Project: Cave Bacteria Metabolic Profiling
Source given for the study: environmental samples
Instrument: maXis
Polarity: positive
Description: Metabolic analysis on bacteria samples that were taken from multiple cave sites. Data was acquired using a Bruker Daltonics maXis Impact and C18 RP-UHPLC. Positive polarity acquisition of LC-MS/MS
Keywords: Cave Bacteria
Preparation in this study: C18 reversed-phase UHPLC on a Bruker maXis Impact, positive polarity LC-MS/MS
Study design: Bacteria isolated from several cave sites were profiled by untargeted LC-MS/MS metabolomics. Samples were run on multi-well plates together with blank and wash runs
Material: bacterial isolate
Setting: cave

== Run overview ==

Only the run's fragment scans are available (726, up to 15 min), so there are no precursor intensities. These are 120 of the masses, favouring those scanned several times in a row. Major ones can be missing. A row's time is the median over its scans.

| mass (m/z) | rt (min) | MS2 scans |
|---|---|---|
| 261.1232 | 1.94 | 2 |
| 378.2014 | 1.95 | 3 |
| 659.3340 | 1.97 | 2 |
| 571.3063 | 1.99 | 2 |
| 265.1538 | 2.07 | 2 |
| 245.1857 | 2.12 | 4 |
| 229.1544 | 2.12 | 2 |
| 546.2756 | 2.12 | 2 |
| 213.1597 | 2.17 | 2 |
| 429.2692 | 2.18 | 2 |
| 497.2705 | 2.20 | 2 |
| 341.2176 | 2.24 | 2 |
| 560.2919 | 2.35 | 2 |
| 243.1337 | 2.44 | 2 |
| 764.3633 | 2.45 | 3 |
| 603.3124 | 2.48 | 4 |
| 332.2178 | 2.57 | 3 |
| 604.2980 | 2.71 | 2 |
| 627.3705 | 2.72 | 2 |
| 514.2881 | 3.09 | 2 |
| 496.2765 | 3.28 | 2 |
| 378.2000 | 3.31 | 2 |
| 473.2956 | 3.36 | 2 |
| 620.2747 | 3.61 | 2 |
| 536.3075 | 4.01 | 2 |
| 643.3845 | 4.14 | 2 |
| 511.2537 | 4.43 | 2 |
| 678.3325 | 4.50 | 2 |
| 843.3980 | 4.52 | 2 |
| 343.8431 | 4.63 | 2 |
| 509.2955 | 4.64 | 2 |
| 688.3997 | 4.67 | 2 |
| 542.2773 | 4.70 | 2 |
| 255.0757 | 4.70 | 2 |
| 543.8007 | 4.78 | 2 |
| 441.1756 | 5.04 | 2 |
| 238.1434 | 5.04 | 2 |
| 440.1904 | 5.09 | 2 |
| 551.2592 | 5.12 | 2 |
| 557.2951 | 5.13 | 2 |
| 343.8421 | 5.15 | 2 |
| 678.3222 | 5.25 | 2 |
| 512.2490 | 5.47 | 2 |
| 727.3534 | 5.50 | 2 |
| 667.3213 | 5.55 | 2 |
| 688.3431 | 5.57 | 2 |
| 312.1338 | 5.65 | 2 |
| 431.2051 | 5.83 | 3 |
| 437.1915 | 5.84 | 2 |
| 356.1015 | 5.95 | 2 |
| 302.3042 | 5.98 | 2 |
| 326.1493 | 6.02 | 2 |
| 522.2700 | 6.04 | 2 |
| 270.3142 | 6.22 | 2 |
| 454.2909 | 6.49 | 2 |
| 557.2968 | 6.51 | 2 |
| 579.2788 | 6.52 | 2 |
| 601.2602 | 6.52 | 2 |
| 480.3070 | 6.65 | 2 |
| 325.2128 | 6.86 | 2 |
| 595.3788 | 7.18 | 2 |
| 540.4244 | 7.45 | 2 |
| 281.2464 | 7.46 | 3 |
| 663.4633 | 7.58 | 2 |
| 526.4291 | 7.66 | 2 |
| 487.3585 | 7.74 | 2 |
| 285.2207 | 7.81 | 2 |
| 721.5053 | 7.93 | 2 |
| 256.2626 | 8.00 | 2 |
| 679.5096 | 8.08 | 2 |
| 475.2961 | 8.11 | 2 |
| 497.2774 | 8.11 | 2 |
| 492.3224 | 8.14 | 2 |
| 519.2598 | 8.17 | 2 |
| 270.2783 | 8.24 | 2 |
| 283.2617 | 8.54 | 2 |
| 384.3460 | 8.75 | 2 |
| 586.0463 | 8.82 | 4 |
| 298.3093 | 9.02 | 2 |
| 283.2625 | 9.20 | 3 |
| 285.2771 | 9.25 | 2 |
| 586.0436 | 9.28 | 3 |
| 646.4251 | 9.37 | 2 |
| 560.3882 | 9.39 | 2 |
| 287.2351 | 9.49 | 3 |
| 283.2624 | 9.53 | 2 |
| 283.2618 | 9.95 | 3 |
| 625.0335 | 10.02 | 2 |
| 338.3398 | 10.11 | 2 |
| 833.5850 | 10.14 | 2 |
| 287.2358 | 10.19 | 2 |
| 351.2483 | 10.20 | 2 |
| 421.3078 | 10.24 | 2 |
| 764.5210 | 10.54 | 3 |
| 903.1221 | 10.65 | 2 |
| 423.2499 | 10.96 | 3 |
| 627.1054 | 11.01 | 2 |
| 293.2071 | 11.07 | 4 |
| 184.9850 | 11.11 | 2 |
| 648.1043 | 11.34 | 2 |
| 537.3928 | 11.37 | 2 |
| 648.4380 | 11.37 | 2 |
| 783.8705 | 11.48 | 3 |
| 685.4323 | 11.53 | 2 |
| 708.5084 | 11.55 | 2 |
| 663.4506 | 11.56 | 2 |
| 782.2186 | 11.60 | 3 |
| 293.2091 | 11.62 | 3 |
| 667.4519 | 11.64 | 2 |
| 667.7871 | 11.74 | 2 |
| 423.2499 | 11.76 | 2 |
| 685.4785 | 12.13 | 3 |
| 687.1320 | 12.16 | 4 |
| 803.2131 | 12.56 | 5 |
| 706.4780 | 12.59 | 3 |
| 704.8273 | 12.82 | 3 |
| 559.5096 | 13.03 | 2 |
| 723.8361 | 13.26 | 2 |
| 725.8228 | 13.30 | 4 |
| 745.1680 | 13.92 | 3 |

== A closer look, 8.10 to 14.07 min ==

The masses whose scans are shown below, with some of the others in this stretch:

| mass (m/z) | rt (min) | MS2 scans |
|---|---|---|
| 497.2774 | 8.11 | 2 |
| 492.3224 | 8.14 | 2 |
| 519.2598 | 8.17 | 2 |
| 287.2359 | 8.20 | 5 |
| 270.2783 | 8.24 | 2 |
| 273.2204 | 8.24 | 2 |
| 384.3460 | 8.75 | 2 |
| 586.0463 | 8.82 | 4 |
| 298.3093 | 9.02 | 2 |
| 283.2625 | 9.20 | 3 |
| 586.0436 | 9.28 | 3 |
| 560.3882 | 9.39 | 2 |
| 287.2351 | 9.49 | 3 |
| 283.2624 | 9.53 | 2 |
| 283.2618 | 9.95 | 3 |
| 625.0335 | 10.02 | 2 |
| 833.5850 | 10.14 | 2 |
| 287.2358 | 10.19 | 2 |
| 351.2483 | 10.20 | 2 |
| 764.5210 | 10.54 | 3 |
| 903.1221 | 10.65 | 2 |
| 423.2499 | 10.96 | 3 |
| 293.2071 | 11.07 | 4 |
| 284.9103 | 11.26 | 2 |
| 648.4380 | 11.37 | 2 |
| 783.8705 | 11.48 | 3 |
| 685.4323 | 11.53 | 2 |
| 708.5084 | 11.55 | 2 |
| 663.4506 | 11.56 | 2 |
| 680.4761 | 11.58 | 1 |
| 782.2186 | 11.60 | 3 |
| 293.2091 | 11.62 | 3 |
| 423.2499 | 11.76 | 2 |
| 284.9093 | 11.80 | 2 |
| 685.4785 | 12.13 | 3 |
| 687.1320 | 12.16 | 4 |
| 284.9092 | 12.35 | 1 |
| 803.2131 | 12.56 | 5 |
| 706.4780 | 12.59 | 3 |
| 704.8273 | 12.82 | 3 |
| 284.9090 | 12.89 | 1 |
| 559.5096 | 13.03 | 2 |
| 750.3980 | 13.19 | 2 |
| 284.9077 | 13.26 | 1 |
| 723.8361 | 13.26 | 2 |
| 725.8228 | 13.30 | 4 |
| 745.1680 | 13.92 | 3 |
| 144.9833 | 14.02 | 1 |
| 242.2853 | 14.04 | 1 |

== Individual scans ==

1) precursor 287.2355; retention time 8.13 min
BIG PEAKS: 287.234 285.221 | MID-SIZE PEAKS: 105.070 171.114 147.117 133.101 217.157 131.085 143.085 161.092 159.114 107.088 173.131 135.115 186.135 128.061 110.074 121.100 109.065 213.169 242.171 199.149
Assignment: Best ion formula, uncertain: C20H31O+.

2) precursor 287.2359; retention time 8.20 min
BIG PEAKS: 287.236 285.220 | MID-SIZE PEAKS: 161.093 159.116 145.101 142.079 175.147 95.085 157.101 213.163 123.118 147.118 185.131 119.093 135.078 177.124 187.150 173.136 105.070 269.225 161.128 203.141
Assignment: The ion is C20H31O+.
Annotated peaks:
287.236: C20H31O+ (precursor)
269.225: C20H29+
213.163: C16H21+
203.141: C14H19O+
187.150: C14H19+
185.131: C14H17+
175.147: C13H19+
159.116: C12H15+
157.101: C12H13+
147.118: C11H15+
145.101: C11H13+
123.118: C9H15+
105.070: C8H9+
95.085: C7H11+

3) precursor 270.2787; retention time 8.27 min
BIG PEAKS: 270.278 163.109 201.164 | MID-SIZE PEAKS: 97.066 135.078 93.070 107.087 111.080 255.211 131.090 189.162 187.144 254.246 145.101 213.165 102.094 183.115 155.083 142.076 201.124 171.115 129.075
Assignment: The ion is C17H36NO+. A better scan would help confirm this. Much of the strong signal is not assigned to this ion.

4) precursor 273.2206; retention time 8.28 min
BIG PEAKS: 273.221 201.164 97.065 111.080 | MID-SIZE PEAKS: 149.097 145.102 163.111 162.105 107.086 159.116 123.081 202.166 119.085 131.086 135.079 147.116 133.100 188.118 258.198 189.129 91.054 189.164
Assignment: Ion C19H29O+, likely [M+H]+ of C19H28O; structure open.
Annotated peaks:
273.221: C19H29O+ (precursor)
201.164: C15H21+
189.164: C14H21+
189.129: C13H17O+
163.111: C11H15O+
159.116: C12H15+
149.097: C10H13O+
147.116: C11H15+
145.102: C11H13+
135.079: C9H11O+
133.100: C10H13+
131.086: C10H11+
123.081: C8H11O+
119.085: C9H11+
111.080: C7H11O+
107.086: C8H11+
97.065: C6H9O+
91.054: C7H7+
Possible structures for C19H28O [M+H]+ (probability):
COC1=CC2=C(CC1)C1CCC3(C)CCCC3C1CC2 (0.05)
CC1CCC2C1CCC1C2CC=C2CC(=O)CCC21C (0.05)
none of these (0.90)

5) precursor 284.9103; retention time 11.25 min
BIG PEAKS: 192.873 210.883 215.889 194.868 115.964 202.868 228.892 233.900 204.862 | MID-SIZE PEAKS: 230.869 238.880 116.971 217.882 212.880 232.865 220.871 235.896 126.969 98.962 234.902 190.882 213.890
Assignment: Likely inorganic or metal-containing ion. A better scan would help confirm this.

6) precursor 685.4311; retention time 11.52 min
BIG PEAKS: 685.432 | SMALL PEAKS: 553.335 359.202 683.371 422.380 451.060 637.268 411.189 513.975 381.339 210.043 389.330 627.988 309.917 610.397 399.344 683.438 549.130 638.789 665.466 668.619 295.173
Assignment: Best ion formula, uncertain: C42H63NaO4P+. Another ion of the same compound would help confirm this.

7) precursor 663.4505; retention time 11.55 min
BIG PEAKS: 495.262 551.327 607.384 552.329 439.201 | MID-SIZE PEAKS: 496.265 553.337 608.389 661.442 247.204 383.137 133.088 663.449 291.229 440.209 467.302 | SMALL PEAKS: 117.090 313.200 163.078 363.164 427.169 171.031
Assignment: [M+H]+ of C42H63O4P, probably Tris(2,4-di-tert-butylphenyl)phosphate, CC(C)(C)c1ccc(OP(=O)(Oc2ccc(C(C)(C)C)cc2C(C)(C)C)Oc2ccc(C(C)(C)C)cc2C(C)(C)C)c(C(C)(C)C)c1. Class: Organic phosphoric acids and derivatives.
Annotated peaks:
551.327: C34H48O4P+
495.262: C30H40O4P+
439.201: C26H32O4P+
383.137: C22H24O4P+
247.204: C17H27O+
Possible structures for C42H63O4P [M+H]+ (probability):
Tris(2,4-di-tert-butylphenyl)phosphate, CC(C)(C)c1ccc(OP(=O)(Oc2ccc(C(C)(C)C)cc2C(C)(C)C)Oc2ccc(C(C)(C)C)cc2C(C)(C)C)c(C(C)(C)C)c1 (0.79)
none of these (0.21)

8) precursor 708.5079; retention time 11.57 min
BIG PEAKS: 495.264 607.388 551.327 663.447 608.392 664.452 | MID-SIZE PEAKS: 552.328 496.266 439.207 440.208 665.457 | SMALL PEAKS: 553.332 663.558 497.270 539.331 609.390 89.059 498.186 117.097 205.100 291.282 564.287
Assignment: Mass differences fit C2H7N to 663.447. Low-mass fragments fit 89.059 C4H9O2+.

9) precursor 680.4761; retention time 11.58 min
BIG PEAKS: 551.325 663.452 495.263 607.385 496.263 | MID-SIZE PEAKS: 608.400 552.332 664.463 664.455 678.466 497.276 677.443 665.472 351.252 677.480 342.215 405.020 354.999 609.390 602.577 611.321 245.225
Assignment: Comes out with scan 7, and together they fit one molecule, C42H63O4P, as [M+H]+ there and [M+NH4]+ here. So this ion is probably C42H67NO4P+.
Annotated peaks:
663.452: C42H64O4P+
607.385: C38H56O4P+
551.325: C34H48O4P+
496.263: C29H39NO4P+
495.263: C30H40O4P+
245.225: C18H29+

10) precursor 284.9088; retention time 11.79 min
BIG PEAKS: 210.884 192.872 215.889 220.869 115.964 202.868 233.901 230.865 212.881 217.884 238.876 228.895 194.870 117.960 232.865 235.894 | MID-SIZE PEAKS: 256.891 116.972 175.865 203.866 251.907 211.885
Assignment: Likely inorganic or metal-containing ion.

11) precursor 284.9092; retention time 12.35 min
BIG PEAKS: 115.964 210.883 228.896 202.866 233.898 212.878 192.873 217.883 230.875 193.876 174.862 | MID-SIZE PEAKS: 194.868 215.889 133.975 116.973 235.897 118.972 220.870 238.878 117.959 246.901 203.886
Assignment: Likely inorganic or metal-containing ion. A better scan would help confirm this.

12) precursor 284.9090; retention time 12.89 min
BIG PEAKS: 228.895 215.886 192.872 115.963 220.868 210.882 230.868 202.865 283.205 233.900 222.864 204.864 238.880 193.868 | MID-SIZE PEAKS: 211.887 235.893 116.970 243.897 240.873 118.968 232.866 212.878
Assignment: Likely inorganic or metal-containing ion.

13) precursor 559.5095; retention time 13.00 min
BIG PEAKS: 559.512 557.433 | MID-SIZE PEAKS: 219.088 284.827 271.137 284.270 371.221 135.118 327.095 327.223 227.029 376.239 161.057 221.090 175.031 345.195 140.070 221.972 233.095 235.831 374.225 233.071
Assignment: Low-mass fragments fit 135.118 C10H15+.

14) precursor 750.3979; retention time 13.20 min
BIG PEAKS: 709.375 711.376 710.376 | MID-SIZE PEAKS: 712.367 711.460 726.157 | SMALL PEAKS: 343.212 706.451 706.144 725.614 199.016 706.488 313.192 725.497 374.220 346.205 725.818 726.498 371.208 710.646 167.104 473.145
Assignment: Ranked ion formulas (unconfirmed): C46H56NO8+ 0.09.

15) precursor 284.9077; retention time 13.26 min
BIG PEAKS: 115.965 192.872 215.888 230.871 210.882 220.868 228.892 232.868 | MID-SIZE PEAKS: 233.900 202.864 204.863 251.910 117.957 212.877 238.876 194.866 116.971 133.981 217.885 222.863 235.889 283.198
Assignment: Likely inorganic or metal-containing ion.

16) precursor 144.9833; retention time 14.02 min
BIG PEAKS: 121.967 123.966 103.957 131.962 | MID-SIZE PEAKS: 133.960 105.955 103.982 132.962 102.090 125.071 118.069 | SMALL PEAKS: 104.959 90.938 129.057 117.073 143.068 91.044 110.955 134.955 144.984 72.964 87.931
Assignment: Likely inorganic or metal-containing ion.

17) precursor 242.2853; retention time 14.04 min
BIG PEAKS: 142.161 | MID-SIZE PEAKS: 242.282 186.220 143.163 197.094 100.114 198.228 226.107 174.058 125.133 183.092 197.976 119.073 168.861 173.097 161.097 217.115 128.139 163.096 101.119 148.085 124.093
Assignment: Tentatively Tetrabutylammonium, CCCC[N+](CCCC)(CCCC)CCCC (C16H36N, [M]+). Much of the strong signal is not assigned to this ion.

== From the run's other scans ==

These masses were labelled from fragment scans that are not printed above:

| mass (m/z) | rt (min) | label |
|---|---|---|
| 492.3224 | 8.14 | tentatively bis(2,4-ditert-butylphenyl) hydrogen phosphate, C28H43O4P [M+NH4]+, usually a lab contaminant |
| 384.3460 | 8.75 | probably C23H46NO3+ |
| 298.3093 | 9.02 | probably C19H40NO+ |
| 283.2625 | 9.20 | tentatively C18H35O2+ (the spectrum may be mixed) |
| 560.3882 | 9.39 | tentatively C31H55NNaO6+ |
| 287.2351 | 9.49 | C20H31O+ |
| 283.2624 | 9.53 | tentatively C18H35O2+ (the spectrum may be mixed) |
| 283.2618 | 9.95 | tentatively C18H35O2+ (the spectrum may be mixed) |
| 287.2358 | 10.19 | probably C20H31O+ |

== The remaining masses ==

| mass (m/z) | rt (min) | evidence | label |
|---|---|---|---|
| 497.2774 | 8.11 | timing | probably [M+Na]+ of the molecule that gives 492.3224 (C28H43O4P), usually a lab contaminant |
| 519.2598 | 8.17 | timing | probably [M+2Na-H]+ of the molecule that gives 492.3224 (C28H43O4P), usually a lab contaminant |
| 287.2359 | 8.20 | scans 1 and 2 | tentatively C20H31O+ |
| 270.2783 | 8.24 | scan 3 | probably C17H36NO+ (the spectrum may be mixed) |
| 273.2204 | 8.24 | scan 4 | probably C19H28O [M+H]+ |
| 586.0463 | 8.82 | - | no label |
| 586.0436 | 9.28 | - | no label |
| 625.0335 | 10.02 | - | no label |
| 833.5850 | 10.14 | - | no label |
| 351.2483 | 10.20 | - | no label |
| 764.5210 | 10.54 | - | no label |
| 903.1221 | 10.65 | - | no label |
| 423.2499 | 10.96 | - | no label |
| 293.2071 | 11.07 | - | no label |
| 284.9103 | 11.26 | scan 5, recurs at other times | probably an inorganic or metal-containing ion (perhaps background, or a peak's tail) |
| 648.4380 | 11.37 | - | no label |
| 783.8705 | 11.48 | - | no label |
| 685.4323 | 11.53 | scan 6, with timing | probably [M+Na]+ of the molecule that gives 663.4506 (likely Tris(2,4-di-tert-butylphenyl)phosphate), usually a lab contaminant |
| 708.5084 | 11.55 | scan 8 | no label |
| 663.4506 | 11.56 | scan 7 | likely Tris(2,4-di-tert-butylphenyl)phosphate, C42H63O4P [M+H]+, usually a lab contaminant |
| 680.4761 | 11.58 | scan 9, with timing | probably [M+NH4]+ of the molecule that gives 663.4506 (likely Tris(2,4-di-tert-butylphenyl)phosphate), usually a lab contaminant |
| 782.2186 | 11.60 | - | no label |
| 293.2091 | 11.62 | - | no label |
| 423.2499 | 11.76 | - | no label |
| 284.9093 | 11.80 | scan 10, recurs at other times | probably an inorganic or metal-containing ion (perhaps background, or a peak's tail) |
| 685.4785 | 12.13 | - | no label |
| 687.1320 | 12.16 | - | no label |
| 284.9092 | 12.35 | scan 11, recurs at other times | probably an inorganic or metal-containing ion (perhaps background, or a peak's tail) |
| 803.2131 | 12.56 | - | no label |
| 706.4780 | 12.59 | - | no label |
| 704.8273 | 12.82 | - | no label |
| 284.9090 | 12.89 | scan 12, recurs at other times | probably an inorganic or metal-containing ion (perhaps background, or a peak's tail) |
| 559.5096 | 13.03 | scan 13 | no label |
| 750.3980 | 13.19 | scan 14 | no label |
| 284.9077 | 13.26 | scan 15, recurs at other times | probably an inorganic or metal-containing ion (perhaps background, or a peak's tail) |
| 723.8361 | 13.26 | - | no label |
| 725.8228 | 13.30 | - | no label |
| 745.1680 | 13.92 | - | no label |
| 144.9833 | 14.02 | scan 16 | probably an inorganic or metal-containing ion |
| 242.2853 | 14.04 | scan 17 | tentatively Tetrabutylammonium, C16H36N [M]+ (the spectrum may be mixed), usually a lab contaminant |

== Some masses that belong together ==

- At 8.14 min, 3 masses probably come from one molecule, tentatively bis(2,4-ditert-butylphenyl) hydrogen phosphate (C28H43O4P), usually a lab contaminant: 492.3224 [M+NH4]+, 497.2774 [M+Na]+ and 519.2598 [M+2Na-H]+.
- At 11.56 min, 3 masses probably come from one molecule, likely Tris(2,4-di-tert-butylphenyl)phosphate (C42H63O4P), usually a lab contaminant: 663.4506 [M+H]+, 685.4323 [M+Na]+ and 680.4761 [M+NH4]+.